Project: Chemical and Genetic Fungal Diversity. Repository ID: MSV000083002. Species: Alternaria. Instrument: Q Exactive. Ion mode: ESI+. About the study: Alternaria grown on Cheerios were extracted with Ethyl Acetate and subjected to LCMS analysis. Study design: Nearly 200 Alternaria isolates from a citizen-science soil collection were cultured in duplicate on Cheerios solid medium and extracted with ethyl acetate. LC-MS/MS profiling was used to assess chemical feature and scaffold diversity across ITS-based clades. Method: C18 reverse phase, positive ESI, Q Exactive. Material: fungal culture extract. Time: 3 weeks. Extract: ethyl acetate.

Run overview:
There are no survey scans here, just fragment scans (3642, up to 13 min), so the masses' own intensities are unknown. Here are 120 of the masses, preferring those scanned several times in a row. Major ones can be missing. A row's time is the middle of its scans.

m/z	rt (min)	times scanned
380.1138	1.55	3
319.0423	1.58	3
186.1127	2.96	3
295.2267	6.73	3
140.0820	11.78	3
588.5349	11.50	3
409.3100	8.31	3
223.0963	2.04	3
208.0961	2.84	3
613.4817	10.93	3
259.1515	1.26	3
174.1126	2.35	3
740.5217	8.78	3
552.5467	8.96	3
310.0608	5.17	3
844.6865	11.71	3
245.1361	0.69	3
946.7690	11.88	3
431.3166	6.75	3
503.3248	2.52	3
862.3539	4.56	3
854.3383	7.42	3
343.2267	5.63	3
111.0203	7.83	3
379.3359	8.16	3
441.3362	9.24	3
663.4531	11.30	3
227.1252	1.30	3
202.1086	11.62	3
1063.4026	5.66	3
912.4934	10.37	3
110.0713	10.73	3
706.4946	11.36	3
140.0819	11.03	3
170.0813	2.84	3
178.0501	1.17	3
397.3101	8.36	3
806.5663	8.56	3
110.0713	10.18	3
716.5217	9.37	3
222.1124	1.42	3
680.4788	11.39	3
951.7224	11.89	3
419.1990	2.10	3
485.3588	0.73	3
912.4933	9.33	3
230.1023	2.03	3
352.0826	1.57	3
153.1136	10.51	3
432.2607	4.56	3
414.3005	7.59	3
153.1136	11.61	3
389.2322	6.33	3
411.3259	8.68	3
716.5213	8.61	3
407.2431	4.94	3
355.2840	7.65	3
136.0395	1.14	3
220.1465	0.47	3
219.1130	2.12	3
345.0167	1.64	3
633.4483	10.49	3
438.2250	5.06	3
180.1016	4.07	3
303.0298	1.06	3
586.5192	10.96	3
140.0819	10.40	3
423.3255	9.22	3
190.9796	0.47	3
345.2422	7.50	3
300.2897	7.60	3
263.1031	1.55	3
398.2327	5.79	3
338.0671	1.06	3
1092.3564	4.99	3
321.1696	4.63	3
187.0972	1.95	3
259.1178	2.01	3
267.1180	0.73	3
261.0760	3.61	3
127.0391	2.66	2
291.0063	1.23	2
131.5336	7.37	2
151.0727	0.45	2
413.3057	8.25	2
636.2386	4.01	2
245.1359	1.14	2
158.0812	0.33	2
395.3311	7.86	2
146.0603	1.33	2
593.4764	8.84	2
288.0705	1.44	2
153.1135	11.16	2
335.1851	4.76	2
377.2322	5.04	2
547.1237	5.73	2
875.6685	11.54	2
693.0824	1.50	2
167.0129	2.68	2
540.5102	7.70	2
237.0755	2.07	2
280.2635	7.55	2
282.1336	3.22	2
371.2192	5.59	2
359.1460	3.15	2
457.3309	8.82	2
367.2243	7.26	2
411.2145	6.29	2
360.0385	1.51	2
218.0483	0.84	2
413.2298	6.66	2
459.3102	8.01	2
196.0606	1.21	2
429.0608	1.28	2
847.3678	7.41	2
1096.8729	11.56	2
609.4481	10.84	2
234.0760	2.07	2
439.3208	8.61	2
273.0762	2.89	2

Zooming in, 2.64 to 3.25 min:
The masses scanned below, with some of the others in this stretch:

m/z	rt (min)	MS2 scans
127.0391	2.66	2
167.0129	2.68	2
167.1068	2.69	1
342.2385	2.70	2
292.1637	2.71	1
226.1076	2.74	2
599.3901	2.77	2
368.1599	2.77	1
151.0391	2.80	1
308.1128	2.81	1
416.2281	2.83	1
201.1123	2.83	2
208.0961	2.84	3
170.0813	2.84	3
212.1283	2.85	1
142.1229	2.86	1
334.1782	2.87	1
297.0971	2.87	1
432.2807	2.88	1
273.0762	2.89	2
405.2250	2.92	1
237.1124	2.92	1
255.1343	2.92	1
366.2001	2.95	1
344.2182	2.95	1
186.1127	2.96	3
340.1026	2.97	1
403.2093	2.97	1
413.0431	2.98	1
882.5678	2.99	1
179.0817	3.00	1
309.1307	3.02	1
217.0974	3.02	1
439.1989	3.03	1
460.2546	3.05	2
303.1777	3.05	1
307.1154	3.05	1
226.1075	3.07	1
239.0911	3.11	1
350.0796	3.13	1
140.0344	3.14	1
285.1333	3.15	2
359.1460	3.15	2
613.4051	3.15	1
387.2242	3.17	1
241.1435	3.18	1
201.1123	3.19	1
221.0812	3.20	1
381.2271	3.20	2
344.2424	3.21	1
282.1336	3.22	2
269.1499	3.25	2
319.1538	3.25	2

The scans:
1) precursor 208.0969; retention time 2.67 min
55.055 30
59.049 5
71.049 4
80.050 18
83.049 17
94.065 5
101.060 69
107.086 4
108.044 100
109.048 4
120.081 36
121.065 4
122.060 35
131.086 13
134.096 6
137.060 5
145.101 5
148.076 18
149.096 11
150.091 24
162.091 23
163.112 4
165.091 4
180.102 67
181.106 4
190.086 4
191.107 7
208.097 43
The ion is C11H14NO3+. Estimated probability 0.99.
Fragment ions:
- 55.055 C4H7+
- 59.049 C3H7O+
- 80.050 C5H6N+
- 83.049 C5H7O+
- 94.065 C6H8N+
- 101.060 C5H9O2+
- 107.086 C8H11+
- 108.044 C6H6NO+
- 120.081 C8H10N+
- 121.065 C8H9O+
- 122.060 C7H8NO+
- 131.086 C10H11+
- 134.096 C9H12N+
- 137.060 C8H9O2+
- 148.076 C9H10NO+
- 149.096 C10H13O+
- 150.091 C9H12NO+
- 162.091 C10H12NO+
- 180.102 C10H14NO2+
- 208.097 precursor

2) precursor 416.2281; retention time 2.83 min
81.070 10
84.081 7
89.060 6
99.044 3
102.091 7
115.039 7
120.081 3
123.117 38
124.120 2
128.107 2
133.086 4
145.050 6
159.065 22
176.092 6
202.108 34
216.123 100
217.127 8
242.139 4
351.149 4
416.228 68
Ion C20H34NO8+, likely [M+H]+ of C20H33NO8; structure open. Estimated probability 0.95.
Fragment ions:
- 81.070 C6H9+
- 84.081 C5H10N+
- 89.060 C4H9O2+
- 102.091 C5H12NO+
- 115.039 C5H7O3+
- 123.117 C9H15+
- 145.050 C6H9O4+
- 159.065 C7H11O4+
- 176.092 C7H14NO4+
- 202.108 C9H16NO4+
- 216.123 C10H18NO4+
- 242.139 C12H20NO4+
- 416.228 precursor

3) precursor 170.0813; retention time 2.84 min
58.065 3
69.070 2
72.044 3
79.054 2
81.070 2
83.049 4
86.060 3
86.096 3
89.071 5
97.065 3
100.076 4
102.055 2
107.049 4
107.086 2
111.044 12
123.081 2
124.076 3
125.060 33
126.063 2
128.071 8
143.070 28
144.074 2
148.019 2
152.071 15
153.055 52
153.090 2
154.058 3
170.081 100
The ion is C8H12NO3+. Estimated probability 0.97.
Fragment ions:
- 58.065 C3H8N+
- 72.044 C3H6NO+
- 83.049 C5H7O+
- 86.060 C4H8NO+
- 86.096 C5H12N+
- 97.065 C6H9O+
- 100.076 C5H10NO+
- 107.049 C7H7O+
- 111.044 C6H7O2+
- 124.076 C7H10NO+
- 125.060 C7H9O2+
- 128.071 C6H10NO2+
- 143.070 C7H11O3+
- 152.071 C8H10NO2+
- 153.055 C8H9O3+
- 170.081 precursor

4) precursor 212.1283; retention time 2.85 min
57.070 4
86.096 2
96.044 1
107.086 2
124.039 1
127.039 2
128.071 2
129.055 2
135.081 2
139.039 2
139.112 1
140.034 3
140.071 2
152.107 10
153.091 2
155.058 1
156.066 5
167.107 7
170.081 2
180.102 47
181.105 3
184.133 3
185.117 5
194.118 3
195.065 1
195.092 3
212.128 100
The ion is C11H18NO3+. Estimated probability 1.00.
Fragment ions:
- 57.070 C4H9+
- 127.039 C6H7O3+
- 128.071 C6H10NO2+
- 129.055 C6H9O3+
- 139.039 C7H7O3+
- 140.034 C6H6NO3+
- 152.107 C9H14NO+
- 156.066 C7H10NO3+
- 167.107 C10H15O2+
- 170.081 C8H12NO3+
- 180.102 C10H14NO2+
- 184.133 C10H18NO2+
- 185.117 C10H17O3+
- 194.118 C11H16NO2+
- 212.128 precursor

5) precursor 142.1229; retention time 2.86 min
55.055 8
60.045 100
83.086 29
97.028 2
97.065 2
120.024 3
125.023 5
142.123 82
Ion C8H16NO+, likely [M+H]+ of C8H15NO; structure open. Estimated probability 0.93.
Fragment ions:
- 55.055 C4H7+
- 60.045 C2H6NO+
- 83.086 C6H11+
- 142.123 precursor
Chance of each structure for C8H15NO [M+H]+:
- N-Cyclohexylacetamide, CC(=O)NC1CCCCC1 47%
- none of these 53%

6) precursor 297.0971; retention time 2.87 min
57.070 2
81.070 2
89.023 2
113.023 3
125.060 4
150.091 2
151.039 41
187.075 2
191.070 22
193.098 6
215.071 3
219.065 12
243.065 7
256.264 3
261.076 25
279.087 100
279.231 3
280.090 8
Ion C14H17O7+, likely [M+H]+ of C14H16O7; structure open. Estimated probability 0.98.
Fragment ions:
- 151.039 C8H7O3+
- 191.070 C11H11O3+
- 219.065 C12H11O4+
- 243.065 C14H11O4+
- 261.076 C14H13O5+
- 279.087 C14H15O6+
Chance of each structure for C14H16O7 [M+H]+:
- Cc1cc(O)cc2c1C(=O)CC(O)(CC(O)CC(=O)O)O2 (in silico) 10%
- CC(=O)Oc1cc(O)c(C)cc1C(=O)CC(O)CC(=O)O 9%
- none of these 81%

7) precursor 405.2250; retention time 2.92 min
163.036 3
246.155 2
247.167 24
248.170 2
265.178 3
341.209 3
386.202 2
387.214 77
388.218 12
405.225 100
Ion C21H34NaO6+, likely [M+Na]+ of C21H34O6; structure open. Estimated probability 0.95. Class: Prenol lipids.
Fragment ions:
- 247.167 C14H24NaO2+
- 387.214 C21H32NaO5+
- 405.225 precursor

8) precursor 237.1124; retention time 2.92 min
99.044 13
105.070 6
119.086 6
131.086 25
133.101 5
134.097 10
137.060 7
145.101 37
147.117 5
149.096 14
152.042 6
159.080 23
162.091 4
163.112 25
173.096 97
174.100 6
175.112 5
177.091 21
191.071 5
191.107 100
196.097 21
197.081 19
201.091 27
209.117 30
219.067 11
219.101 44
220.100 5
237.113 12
The ion is C13H17O4+. Estimated probability 1.00.
Fragment ions:
- 99.044 C5H7O2+
- 105.070 C8H9+
- 119.086 C9H11+
- 131.086 C10H11+
- 133.101 C10H13+
- 137.060 C8H9O2+
- 145.101 C11H13+
- 147.117 C11H15+
- 149.096 C10H13O+
- 159.080 C11H11O+
- 163.112 C11H15O+
- 173.096 C12H13O+
- 175.112 C12H15O+
- 177.091 C11H13O2+
- 191.071 C11H11O3+
- 191.107 C12H15O2+
- 197.081 C10H13O4+
- 201.091 C13H13O2+
- 209.117 C12H17O3+
- 219.101 C13H15O3+
- 237.113 precursor

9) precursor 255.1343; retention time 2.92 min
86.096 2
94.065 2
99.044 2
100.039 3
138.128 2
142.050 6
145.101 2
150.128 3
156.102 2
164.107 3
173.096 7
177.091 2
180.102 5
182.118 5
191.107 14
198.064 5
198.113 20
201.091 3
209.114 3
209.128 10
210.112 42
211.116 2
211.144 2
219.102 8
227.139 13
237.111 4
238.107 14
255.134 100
Ion C12H19N2O4+, likely [M+H]+ of C12H18N2O4; structure open. Estimated probability 0.86.
Fragment ions:
- 86.096 C5H12N+
- 94.065 C6H8N+
- 99.044 C5H7O2+
- 100.039 C4H6NO2+
- 138.128 C9H16N+
- 142.050 C6H8NO3+
- 145.101 C11H13+
- 150.128 C10H16N+
- 156.102 C8H14NO2+
- 164.107 C10H14NO+
- 177.091 C11H13O2+
- 180.102 C10H14NO2+
- 182.118 C10H16NO2+
- 198.064 C8H10N2O4+•
- 198.113 C10H16NO3+
- 209.128 C11H17N2O2+
- 210.112 C11H16NO3+
- 211.144 C11H19N2O2+
- 227.139 C11H19N2O3+
- 238.107 C12H16NO4+
- 255.134 precursor

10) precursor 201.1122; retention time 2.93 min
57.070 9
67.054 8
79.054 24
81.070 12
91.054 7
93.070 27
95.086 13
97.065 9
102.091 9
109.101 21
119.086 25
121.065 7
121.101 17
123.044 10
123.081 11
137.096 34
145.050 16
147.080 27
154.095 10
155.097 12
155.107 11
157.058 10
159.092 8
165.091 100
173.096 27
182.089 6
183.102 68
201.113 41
The ion is C10H17O4+. Estimated probability 1.00.
Fragment ions:
- 57.070 C4H9+
- 67.054 C5H7+
- 79.054 C6H7+
- 81.070 C6H9+
- 91.054 C7H7+
- 93.070 C7H9+
- 95.086 C7H11+
- 97.065 C6H9O+
- 109.101 C8H13+
- 119.086 C9H11+
- 121.065 C8H9O+
- 121.101 C9H13+
- 123.044 C7H7O2+
- 123.081 C8H11O+
- 137.096 C9H13O+
- 145.050 C6H9O4+
- 147.080 C10H11O+
- 155.107 C9H15O2+
- 165.091 C10H13O2+
- 183.102 C10H15O3+
- 201.113 precursor

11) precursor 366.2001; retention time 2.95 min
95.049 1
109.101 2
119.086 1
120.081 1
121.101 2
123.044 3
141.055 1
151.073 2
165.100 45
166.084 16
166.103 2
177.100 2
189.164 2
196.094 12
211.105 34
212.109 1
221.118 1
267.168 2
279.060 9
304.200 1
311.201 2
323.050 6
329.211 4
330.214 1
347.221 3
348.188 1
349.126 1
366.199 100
Ion C16H29N3NaO5+, likely [M+Na]+ of C16H29N3O5; structure open. Estimated probability 0.98.
Fragment ions:
- 123.044 C7H7O2+
- 151.073 C7H12NaO2+
- 165.100 C7H14N2NaO+
- 166.084 C7H13NNaO2+
- 177.100 C8H14N2NaO+
- 189.164 C14H21+
- 196.094 C8H15NNaO3+
- 211.105 C8H16N2NaO3+
- 366.199 precursor
Chance of each structure for C16H29N3O5 [M+Na]+:
- CC(=O)NCCCCC(NC(=O)C(CC(C)C)NC(C)=O)C(=O)O (in silico) 11%
- CCC(C)C(NC(C)=O)C(=O)NC(CCCCNC(C)=O)C(=O)O (in silico) 5%
- none of these 84%

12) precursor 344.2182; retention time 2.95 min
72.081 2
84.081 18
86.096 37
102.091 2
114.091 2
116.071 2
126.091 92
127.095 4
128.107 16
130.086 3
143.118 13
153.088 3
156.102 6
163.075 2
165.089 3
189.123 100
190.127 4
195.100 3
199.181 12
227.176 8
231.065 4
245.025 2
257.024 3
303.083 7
Elutes with scan 11, and together they fit one molecule, C16H29N3O5, as [M+Na]+ there and [M+H]+ here. So this ion is probably C16H30N3O5+.
Fragment ions:
- 84.081 C5H10N+
- 86.096 C5H12N+
- 126.091 C7H12NO+
- 128.107 C7H14NO+
- 143.118 C7H15N2O+
- 156.102 C8H14NO2+
- 189.123 C8H17N2O3+
- 199.181 C11H23N2O+
- 227.176 C12H23N2O2+
Chance of each structure for C16H29N3O5 [M+H]+:
- CC(=O)NCCCCC(NC(=O)C(CC(C)C)NC(C)=O)C(=O)O (in silico) 15%
- CCC(C)C(NC(C)=O)C(=O)NC(CCCCNC(C)=O)C(=O)O (in silico) 4%
- none of these 81%

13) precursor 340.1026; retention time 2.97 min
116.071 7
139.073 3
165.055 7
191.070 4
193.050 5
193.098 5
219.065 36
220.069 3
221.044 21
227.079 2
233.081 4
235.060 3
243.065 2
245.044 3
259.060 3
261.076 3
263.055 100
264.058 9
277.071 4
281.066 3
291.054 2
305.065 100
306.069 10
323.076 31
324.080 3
The ion is C15H18NO8+. Estimated probability 1.00.
Fragment ions:
- 165.055 C9H9O3+
- 193.050 C10H9O4+
- 219.065 C12H11O4+
- 221.044 C11H9O5+
- 233.081 C13H13O4+
- 263.055 C13H11O6+
- 305.065 C15H13O7+
- 323.076 C15H15O8+

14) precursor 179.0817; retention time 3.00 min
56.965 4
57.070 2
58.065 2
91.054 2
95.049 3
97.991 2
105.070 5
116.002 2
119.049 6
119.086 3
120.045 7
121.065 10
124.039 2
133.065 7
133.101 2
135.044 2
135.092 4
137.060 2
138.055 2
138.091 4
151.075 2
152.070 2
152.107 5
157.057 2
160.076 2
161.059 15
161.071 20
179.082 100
The ion is C9H11N2O2+. Estimated probability 1.00.
Fragment ions:
- 58.065 C3H8N+
- 91.054 C7H7+
- 95.049 C6H7O+
- 105.070 C8H9+
- 119.049 C8H7O+
- 120.045 C7H6NO+
- 121.065 C8H9O+
- 124.039 C6H6NO2+
- 135.044 C8H7O2+
- 135.092 C8H11N2+
- 137.060 C8H9O2+
- 138.055 C7H8NO2+
- 152.070 C8H10NO2+
- 161.071 C9H9N2O+
- 179.082 precursor

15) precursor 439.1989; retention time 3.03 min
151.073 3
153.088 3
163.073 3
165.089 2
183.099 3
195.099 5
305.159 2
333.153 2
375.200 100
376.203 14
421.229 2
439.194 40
Candidate ion formulas, none certain: C18H32N4NaO5S+, score 0.08. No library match.

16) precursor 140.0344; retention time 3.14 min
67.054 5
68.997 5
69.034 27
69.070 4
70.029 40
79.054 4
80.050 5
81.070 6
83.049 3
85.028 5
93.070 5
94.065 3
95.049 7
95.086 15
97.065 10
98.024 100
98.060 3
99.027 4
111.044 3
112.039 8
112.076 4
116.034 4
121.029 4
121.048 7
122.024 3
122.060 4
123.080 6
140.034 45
The ion is C6H6NO3+. Estimated probability 0.95.
Fragment ions:
- 68.997 C3HO2+
- 69.034 C4H5O+
- 70.029 C3H4NO+
- 85.028 C4H5O2+
- 98.024 C4H4NO2+
- 112.039 C5H6NO2+
- 140.034 precursor

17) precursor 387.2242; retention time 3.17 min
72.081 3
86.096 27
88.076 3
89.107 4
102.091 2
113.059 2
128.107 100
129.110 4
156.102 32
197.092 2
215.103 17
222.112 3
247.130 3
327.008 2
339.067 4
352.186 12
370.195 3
Ion C17H31N4O6+, likely [M+NH4]+ of C17H27N3O6; structure open. Estimated probability 0.95.
Fragment ions:
- 86.096 C5H12N+
- 89.107 C4H13N2+
- 128.107 C7H14NO+
- 156.102 C8H14NO2+
- 215.103 C9H15N2O4+
- 352.186 C17H26N3O5+

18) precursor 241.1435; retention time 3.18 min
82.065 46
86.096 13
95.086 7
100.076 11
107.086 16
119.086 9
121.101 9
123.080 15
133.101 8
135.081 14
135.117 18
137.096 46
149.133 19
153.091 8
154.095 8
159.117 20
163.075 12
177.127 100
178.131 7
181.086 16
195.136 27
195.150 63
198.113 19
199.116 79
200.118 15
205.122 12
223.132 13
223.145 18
Precursor loses H2O to 223.132, 2 H2O to 205.122, CH2O2 + H2O to 177.127. Small ions: 149.133 C11H17+, 137.096 C9H13O+, 135.117 C10H15+, 135.081 C9H11O+, 133.101 C10H13+, 123.080 C8H11O+, 121.101 C9H13+, 119.086 C9H11+, 107.086 C8H11+, 95.086 C7H11+, 86.096 C5H12N+, 82.065 C5H8N+. No formula scored well. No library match.

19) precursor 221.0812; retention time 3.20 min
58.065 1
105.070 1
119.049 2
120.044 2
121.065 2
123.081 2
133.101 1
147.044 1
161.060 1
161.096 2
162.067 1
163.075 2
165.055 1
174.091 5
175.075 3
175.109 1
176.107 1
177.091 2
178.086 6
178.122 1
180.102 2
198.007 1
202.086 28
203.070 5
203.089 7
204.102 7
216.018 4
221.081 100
Tentative composition C12H13O4+.

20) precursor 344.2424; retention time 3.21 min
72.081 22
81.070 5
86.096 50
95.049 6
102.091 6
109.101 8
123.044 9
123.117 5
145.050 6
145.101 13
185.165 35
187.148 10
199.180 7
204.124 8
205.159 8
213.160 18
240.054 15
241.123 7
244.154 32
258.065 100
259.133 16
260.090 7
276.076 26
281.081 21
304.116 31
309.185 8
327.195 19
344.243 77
Tentative composition C18H34NO5+. A better scan would help confirm this. Some main peaks are unassigned, so the spectrum may be mixed.

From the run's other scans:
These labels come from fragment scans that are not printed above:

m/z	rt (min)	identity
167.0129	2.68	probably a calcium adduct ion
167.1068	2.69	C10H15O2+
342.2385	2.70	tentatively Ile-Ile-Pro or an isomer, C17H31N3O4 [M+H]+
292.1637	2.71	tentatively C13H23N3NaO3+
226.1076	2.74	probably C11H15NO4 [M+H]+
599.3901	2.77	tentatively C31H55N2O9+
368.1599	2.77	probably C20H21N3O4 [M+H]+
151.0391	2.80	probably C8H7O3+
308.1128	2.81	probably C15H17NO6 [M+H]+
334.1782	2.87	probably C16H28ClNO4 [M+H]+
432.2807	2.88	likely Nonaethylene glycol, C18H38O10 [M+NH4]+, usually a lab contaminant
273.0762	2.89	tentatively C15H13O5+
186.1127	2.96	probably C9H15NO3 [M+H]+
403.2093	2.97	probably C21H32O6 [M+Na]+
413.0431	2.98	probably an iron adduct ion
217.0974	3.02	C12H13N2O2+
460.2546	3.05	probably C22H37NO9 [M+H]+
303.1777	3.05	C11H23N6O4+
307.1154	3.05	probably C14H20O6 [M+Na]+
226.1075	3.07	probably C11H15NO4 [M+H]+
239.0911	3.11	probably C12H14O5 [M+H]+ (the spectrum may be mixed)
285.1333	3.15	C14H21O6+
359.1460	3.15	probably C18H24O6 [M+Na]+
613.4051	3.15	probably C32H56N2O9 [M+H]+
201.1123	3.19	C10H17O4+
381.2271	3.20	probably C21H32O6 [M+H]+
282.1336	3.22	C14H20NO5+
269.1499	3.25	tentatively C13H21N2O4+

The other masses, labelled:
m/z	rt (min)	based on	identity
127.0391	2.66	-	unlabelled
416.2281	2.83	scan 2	probably C20H33NO8 [M+H]+
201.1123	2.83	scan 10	C10H17O4+
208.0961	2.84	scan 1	C11H14NO3+
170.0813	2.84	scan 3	C8H12NO3+
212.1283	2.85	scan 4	C11H18NO3+
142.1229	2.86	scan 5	probably C8H15NO [M+H]+
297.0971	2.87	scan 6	probably C14H16O7 [M+H]+
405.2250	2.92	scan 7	probably C21H34O6 [M+Na]+
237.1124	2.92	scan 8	C13H17O4+
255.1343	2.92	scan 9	probably C12H18N2O4 [M+H]+
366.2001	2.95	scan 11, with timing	probably [M+Na]+ of the molecule that gives 344.2182 (C16H29N3O5)
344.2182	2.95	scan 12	probably C16H29N3O5 [M+H]+
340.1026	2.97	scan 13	C15H18NO8+
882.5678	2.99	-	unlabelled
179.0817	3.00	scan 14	C9H11N2O2+
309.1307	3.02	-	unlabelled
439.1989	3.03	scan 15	unlabelled
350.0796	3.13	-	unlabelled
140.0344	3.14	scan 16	C6H6NO3+
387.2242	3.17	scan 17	probably C17H27N3O6 [M+NH4]+
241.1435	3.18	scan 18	unlabelled
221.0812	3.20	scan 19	tentatively C12H13O4+
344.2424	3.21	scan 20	tentatively C18H34NO5+ (the spectrum may be mixed)
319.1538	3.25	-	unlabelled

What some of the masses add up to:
- At 2.95 min, 2 masses probably come from one molecule, C16H29N3O5: 344.2182 [M+H]+ and 366.2001 [M+Na]+.